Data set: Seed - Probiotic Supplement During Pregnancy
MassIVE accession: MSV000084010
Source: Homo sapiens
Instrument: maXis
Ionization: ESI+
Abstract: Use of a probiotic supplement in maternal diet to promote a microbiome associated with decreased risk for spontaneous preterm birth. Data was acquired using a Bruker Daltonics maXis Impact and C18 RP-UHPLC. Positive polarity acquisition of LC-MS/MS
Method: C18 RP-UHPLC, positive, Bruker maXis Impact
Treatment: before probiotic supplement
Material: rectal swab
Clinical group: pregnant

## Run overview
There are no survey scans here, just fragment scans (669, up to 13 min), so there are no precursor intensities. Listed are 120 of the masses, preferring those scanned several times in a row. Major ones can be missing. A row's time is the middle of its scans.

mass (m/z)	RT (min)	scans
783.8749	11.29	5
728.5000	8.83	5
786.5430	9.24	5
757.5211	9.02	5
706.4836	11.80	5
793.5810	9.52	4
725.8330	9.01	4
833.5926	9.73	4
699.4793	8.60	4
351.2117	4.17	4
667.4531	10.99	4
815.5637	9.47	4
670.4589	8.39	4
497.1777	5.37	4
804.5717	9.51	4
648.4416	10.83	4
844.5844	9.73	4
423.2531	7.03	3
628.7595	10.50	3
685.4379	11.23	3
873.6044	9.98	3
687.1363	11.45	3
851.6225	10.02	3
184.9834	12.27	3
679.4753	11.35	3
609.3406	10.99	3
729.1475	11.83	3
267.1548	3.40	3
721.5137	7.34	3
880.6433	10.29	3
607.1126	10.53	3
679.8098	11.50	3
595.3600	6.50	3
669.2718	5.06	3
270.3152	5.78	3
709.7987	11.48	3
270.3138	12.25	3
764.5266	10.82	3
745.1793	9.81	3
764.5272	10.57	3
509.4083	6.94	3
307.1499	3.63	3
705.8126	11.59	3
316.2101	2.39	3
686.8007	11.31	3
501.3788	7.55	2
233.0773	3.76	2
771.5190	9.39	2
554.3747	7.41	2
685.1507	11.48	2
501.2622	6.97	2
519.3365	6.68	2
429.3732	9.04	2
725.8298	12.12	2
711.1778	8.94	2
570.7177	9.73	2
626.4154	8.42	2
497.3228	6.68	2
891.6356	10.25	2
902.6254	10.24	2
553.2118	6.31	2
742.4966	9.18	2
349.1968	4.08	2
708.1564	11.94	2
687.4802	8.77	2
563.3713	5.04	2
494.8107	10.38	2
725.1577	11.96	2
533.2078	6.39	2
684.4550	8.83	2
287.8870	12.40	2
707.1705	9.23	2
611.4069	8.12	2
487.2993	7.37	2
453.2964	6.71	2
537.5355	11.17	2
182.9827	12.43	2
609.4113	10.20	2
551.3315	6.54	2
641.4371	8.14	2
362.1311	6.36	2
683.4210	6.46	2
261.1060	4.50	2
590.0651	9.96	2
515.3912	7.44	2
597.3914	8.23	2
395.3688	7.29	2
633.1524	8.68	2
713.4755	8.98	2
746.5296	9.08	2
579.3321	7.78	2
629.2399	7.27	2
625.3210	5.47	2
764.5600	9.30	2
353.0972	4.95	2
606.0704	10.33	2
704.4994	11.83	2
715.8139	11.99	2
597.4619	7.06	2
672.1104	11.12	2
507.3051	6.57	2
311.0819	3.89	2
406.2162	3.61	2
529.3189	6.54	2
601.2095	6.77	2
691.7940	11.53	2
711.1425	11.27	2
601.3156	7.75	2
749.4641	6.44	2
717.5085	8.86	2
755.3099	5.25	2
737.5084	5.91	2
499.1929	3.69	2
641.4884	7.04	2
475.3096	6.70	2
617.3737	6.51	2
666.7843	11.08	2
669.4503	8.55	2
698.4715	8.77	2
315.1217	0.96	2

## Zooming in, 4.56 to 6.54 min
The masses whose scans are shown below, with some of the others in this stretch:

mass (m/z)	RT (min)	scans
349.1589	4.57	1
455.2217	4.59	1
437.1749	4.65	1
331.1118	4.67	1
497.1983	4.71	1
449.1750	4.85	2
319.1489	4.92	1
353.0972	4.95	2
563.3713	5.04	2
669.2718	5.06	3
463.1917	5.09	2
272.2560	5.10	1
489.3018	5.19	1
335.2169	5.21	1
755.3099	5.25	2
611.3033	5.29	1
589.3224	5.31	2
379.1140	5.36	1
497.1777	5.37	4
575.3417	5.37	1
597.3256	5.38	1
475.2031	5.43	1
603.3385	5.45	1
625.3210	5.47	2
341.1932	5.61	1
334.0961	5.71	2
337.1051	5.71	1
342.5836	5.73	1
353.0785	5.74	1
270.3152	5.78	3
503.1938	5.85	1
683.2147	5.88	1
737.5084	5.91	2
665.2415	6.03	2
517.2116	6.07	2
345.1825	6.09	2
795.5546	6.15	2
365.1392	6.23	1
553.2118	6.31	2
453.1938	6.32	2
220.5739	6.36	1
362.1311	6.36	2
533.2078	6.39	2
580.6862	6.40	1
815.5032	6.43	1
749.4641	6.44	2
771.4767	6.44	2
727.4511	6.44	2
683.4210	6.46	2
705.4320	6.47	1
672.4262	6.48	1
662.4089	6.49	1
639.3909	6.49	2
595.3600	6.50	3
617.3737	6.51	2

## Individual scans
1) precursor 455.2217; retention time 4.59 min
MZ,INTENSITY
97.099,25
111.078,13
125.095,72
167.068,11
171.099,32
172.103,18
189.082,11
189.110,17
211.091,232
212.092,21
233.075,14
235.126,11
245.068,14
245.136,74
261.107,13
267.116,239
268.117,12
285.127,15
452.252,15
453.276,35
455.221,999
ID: Best ion formula, uncertain: C21H36NaO9+. This ion alone may not settle the call.

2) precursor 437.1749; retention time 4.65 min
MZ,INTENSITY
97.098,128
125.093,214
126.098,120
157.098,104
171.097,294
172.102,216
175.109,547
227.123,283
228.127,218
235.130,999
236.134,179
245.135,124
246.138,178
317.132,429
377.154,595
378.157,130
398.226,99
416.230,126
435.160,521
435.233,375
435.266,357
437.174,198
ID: Best ion formula, uncertain: C20H30NaO9+. A better scan would help confirm this.

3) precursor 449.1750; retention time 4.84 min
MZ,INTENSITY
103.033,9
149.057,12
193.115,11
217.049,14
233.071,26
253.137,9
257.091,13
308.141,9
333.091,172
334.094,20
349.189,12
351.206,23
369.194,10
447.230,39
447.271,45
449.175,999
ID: Best ion formula, uncertain: C21H30NaO9+. A better scan would help confirm this.

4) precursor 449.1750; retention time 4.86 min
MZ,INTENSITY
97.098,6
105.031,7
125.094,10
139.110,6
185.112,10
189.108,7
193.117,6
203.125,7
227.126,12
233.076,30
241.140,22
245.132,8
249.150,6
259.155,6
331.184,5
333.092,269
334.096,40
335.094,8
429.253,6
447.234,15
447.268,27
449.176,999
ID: Best ion formula, uncertain: C21H30NaO9+. A better scan would help confirm this. Estimated probability 0.70.
Assigned peaks: 449.176 C21H30NaO9+ precursor; 333.092 C15H18NaO7+ (C6H12O2 lost); 241.140 C11H22NaO4+; 233.076 C11H14NaO4+

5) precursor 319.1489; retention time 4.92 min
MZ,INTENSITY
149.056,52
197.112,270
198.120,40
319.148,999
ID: Best ion formula, uncertain: C16H24NaO5+. A better scan would help confirm this.

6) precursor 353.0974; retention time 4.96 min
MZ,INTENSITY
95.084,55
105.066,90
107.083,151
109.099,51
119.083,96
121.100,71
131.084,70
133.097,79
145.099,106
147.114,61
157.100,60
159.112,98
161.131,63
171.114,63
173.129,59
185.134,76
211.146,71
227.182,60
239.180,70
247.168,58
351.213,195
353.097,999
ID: Best ion formula, uncertain: C18H18NaO6+. A better scan would help confirm this.

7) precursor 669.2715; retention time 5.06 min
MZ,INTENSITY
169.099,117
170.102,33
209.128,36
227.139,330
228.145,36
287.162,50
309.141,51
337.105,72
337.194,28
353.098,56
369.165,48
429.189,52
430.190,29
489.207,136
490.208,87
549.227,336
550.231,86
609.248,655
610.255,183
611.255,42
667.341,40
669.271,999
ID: Best ion formula, uncertain: C30H46NaO15+. A better scan would help confirm this. Estimated probability 0.72.
Assigned peaks: 669.271 C30H46NaO15+ precursor; 609.248 C28H42NaO13+ (C2H4O2 lost); 549.227 C26H38NaO11+ (C4H8O4 lost); 489.207 C24H34NaO9+ (C6H12O6 lost); 429.189 C22H30NaO7+; 369.165 C20H26NaO5+; 227.139 C14H20NaO+

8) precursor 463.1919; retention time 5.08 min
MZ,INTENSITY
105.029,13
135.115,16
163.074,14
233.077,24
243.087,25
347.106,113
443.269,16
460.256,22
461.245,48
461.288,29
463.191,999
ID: Best ion formula, uncertain: C22H32NaO9+. A better scan would help confirm this.

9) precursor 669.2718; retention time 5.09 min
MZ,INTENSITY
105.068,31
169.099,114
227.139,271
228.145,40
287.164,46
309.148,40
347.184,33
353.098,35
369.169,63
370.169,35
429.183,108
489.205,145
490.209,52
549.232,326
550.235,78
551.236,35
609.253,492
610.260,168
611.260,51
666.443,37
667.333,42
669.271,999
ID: C30H46NaO15+; most likely C30H46O15 as [M+Na]+. No structure assigned. A better scan would help confirm this. Estimated probability 0.70.
Assigned peaks: 669.271 C30H46NaO15+ precursor; 609.253 C28H42NaO13+ (C2H4O2 lost); 489.205 C24H34NaO9+ (C6H12O6 lost); 369.169 C20H26NaO5+; 227.139 C14H20NaO+

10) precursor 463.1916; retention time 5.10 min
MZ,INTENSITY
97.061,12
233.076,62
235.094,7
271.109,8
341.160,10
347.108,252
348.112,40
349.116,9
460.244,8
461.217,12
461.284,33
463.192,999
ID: Best ion formula, uncertain: C22H32NaO9+. A better scan would help confirm this. Estimated probability 0.70.
Assigned peaks: 463.192 C22H32NaO9+ precursor; 347.108 C16H20NaO7+ (C6H12O2 lost); 97.061 C4H10NaO+

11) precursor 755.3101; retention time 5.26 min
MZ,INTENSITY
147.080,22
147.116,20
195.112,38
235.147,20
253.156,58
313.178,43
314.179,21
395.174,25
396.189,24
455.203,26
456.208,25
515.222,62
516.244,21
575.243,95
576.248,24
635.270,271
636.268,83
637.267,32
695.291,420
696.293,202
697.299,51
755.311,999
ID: Precursor loses C2H4O2 to 695.291, C6H12O6 to 575.243. Candidate ion formulas, none certain: C31H51N2O19+, score 0.09. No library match.

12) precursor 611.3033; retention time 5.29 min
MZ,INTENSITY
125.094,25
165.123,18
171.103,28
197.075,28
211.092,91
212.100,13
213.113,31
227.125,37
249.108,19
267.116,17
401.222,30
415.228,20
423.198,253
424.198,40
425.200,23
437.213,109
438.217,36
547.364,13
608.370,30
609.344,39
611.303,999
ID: Best ion formula, uncertain: C29H48NaO12+.
Assigned peaks: 611.303 C29H48NaO12+ precursor; 401.222 C20H33O8+; 249.108 C12H18NaO4+; 227.125 C10H20NaO4+; 213.113 C11H17O4+; 171.103 C9H15O3+; 125.094 C6H14NaO+

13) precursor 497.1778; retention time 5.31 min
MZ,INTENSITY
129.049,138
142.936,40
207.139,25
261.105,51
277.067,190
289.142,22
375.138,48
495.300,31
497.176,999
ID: C25H30NaO9+; most likely C25H30O9 as [M+Na]+. No structure assigned. Estimated probability 0.86. Class: Benzene and substituted derivatives. A better scan would help confirm this.
Assigned peaks: 497.176 C25H30NaO9+ precursor; 375.138 C18H24NaO7+ (C7H6O2 lost); 277.067 C12H14NaO6+; 207.139 C13H19O2+

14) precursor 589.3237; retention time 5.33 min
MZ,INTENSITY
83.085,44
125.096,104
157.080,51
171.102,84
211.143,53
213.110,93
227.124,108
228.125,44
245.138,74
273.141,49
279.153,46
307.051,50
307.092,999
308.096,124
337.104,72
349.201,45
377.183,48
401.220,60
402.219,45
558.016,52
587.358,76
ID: Ion formula C29H49O12+; adduct and structure open. A better scan would help confirm this. Some main peaks are unassigned, so the spectrum may be mixed.

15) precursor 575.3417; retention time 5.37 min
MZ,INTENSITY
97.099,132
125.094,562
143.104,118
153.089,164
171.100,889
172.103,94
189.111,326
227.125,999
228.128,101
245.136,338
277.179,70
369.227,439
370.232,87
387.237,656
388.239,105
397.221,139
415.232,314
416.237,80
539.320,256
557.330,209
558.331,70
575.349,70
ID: Ion formula C29H51O11+; adduct and structure open. Estimated probability 0.98. Class: Glycerolipids.
Assigned peaks: 575.349 C29H51O11+ precursor; 557.330 C29H49O10+ (H2O lost); 539.320 C29H47O9+ (2 H2O lost); 415.232 C21H35O8+ (C8H16O3 lost); 397.221 C21H33O7+ (C8H18O4 lost); 387.237 C20H35O7+ (C9H16O4 lost); 369.227 C20H33O6+; 277.179 C17H25O3+; 245.136 C12H21O5+; 189.111 C9H17O4+; 153.089 C9H13O2+; 97.099 C7H13+

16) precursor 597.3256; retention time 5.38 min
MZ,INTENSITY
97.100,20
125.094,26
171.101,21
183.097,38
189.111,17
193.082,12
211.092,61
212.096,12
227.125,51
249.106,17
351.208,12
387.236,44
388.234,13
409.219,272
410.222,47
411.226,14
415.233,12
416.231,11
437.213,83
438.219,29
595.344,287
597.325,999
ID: Ion formula C29H50NaO11+; adduct and structure open. Estimated probability 0.98. Class: Glycerolipids.
Assigned peaks: 597.325 C29H50NaO11+ precursor; 437.213 C21H34NaO8+ (C8H16O3 lost); 227.125 C10H20NaO4+; 193.082 C9H14NaO3+; 189.111 C9H17O4+; 125.094 C6H14NaO+; 97.100 C7H13+

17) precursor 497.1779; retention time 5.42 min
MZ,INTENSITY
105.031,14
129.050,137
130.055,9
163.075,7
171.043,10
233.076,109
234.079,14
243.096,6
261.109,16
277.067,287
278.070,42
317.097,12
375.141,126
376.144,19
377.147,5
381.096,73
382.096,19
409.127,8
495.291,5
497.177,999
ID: C25H30NaO9+; most likely C25H30O9 as [M+Na]+. No structure assigned. Estimated probability 0.90. Class: Benzene and substituted derivatives.
Assigned peaks: 497.177 C25H30NaO9+ precursor; 381.096 C19H18NaO7+ (C6H12O2 lost); 277.067 C12H14NaO6+; 261.109 C13H18NaO4+; 233.076 C11H14NaO4+; 105.031 C5H6NaO+

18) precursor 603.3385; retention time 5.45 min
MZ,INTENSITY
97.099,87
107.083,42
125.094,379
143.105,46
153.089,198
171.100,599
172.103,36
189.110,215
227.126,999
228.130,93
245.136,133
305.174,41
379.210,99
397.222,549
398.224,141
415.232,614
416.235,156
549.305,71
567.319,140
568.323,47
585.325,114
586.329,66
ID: Best ion formula, uncertain: C30H51O12+.
Assigned peaks: 585.325 C30H49O11+ (H2O lost); 567.319 C30H47O10+ (2 H2O lost); 549.305 C30H45O9+ (3 H2O lost); 415.232 C21H35O8+ (C9H16O4 lost); 397.222 C21H33O7+; 379.210 C21H31O6+; 305.174 C18H25O4+; 245.136 C19H17+; 227.126 C12H19O4+; 189.110 C9H17O4+; 97.099 C7H13+

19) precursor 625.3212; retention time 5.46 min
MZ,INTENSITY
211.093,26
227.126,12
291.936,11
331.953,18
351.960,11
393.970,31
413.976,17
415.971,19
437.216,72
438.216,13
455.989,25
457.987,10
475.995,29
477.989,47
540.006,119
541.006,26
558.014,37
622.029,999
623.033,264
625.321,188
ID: Best ion formula, uncertain: C30H50NaO12+. This ion alone may not settle the call. Some main peaks are unassigned, so the spectrum may be mixed.

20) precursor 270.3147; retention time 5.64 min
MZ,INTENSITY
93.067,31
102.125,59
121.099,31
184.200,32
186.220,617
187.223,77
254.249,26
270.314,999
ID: Ion formula C18H40N+; adduct and structure open. A better scan would help confirm this.

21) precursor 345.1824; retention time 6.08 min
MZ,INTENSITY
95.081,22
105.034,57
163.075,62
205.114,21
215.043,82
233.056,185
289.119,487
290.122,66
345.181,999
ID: C15H31NaO5P+; most likely C15H31O5P as [M+Na]+. No structure assigned. Estimated probability 0.78. Class: Organic phosphonic acids and derivatives.
Assigned peaks: 345.181 C15H31NaO5P+ precursor; 289.119 C11H23NaO5P+ (C4H8 lost); 233.056 C7H15NaO5P+ (C8H16 lost); 215.043 C7H13NaO4P+ (C8H18O lost); 105.034 C7H5O+
Candidates for C15H31O5P [M+Na]+, with the chance of each: butyl 3-dibutoxyphosphorylpropanoate, CCCCOC(=O)CCP(=O)(OCCCC)OCCCC 46%; butyl 2-dibutoxyphosphorylpropanoate, CCCCOC(=O)C(C)P(=O)(OCCCC)OCCCC 7%; none of these 47%

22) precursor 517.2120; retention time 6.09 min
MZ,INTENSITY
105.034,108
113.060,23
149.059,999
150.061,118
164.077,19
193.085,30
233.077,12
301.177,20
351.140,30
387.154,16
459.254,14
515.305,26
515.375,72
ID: Best ion formula, uncertain: C27H33O10+. A better scan would help confirm this. Estimated probability 0.88.
Assigned peaks: 149.059 C9H9O2+; 105.034 C7H5O+
Candidates for C27H32O10 [M+H]+, with the chance of each: O=C(CCCC(=O)OCCOCCOC(=O)c1ccccc1)OCCOCCOC(=O)c1ccccc1 (in silico) 12%; CC(C)(C(=O)OCCOCCOC(=O)c1ccccc1)C(=O)OCCOCCOC(=O)c1ccccc1 (in silico) 3%; none of these 85%

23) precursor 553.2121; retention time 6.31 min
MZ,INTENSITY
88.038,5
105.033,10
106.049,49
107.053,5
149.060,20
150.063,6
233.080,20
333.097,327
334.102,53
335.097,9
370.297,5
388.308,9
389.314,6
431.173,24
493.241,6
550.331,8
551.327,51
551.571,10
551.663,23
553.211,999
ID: Best ion formula, uncertain: C28H34NaO10+. A better scan would help confirm this. Estimated probability 0.73.
Assigned peaks: 553.211 C28H34NaO10+ precursor; 149.060 C9H9O2+

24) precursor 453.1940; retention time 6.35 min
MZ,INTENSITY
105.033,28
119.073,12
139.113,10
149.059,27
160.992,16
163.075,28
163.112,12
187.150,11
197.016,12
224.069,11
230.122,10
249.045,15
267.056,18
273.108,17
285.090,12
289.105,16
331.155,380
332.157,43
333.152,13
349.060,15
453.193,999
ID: Best ion formula, uncertain: C24H30NaO7+. A better scan would help confirm this. Estimated probability 0.69.
Assigned peaks: 453.193 C24H30NaO7+ precursor; 273.108 C14H18NaO4+ (C10H12O3 lost); 163.075 C10H11O2+

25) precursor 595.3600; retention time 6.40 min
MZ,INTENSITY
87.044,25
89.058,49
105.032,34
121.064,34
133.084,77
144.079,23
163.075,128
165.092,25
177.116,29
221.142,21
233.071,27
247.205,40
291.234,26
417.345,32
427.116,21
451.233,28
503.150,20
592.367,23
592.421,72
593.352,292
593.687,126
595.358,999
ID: Fragments with one fitting formula: 89.058 C4H9O2+, 87.044 C4H7O2+. No confident formula. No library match.

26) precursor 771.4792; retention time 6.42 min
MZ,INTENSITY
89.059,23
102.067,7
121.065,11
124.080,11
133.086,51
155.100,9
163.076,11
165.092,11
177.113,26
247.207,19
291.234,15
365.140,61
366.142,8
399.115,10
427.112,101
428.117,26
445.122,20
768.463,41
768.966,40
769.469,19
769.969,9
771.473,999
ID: Fragments with one fitting formula: 89.059 C4H9O2+. No confident formula. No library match.

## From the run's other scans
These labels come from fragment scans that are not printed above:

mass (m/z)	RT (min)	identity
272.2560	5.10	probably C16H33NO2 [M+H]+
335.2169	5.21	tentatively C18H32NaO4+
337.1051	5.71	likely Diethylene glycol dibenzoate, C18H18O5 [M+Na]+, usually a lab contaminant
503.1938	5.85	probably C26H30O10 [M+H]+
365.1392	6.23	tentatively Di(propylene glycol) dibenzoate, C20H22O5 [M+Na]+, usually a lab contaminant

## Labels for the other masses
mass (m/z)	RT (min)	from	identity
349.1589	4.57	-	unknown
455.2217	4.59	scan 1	tentatively C21H36NaO9+
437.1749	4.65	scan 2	tentatively C20H30NaO9+
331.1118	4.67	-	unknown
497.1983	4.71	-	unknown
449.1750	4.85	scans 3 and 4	tentatively C21H30NaO9+
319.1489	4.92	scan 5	tentatively C16H24NaO5+
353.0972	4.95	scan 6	tentatively C18H18NaO6+
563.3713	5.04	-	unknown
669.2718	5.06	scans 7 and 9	probably C30H46O15 [M+Na]+
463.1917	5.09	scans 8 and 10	tentatively C22H32NaO9+
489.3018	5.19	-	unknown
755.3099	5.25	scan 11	unknown
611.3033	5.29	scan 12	tentatively C29H48NaO12+
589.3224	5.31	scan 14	probably C29H49O12+ (the spectrum may be mixed)
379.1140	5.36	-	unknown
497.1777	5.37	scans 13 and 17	probably C25H30O9 [M+Na]+
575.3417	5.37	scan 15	C29H51O11+
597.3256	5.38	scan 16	C29H50NaO11+
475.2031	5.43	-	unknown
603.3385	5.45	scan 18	tentatively C30H51O12+
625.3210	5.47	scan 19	tentatively C30H50NaO12+ (the spectrum may be mixed)
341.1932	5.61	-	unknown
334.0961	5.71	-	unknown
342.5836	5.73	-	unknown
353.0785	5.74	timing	probably [M+K]+ of the molecule that gives 337.1051 (likely Diethylene glycol dibenzoate), usually a lab contaminant
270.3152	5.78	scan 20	probably C18H40N+
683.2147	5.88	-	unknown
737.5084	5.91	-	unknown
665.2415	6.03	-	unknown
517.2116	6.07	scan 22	tentatively C27H33O10+
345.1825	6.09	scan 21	probably C15H31O5P [M+Na]+
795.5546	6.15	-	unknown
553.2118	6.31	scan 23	tentatively C28H34NaO10+
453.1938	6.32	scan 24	tentatively C24H30NaO7+
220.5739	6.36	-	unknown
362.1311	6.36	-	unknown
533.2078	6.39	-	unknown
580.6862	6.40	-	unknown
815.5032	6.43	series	likely a PEG-type polymer or detergent, in a series 44.026 Da apart in neutral mass
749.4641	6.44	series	likely a PEG-type polymer or detergent, in a series 44.026 Da apart in neutral mass
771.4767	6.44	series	likely a PEG-type polymer or detergent, in a series 44.026 Da apart in neutral mass
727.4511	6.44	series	likely a PEG-type polymer or detergent, in a series 44.026 Da apart in neutral mass
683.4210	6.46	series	likely a PEG-type polymer or detergent, in a series 44.026 Da apart in neutral mass
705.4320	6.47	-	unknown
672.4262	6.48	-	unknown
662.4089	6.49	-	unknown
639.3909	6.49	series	likely a PEG-type polymer or detergent, in a series 44.026 Da apart in neutral mass
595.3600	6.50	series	likely a PEG-type polymer or detergent, in a series 44.026 Da apart in neutral mass
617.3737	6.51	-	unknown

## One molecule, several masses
- At 5.71 min, 2 masses probably come from one molecule, likely Diethylene glycol dibenzoate (C18H18O5), usually a lab contaminant: 337.1051 [M+Na]+ and 353.0785 [M+K]+.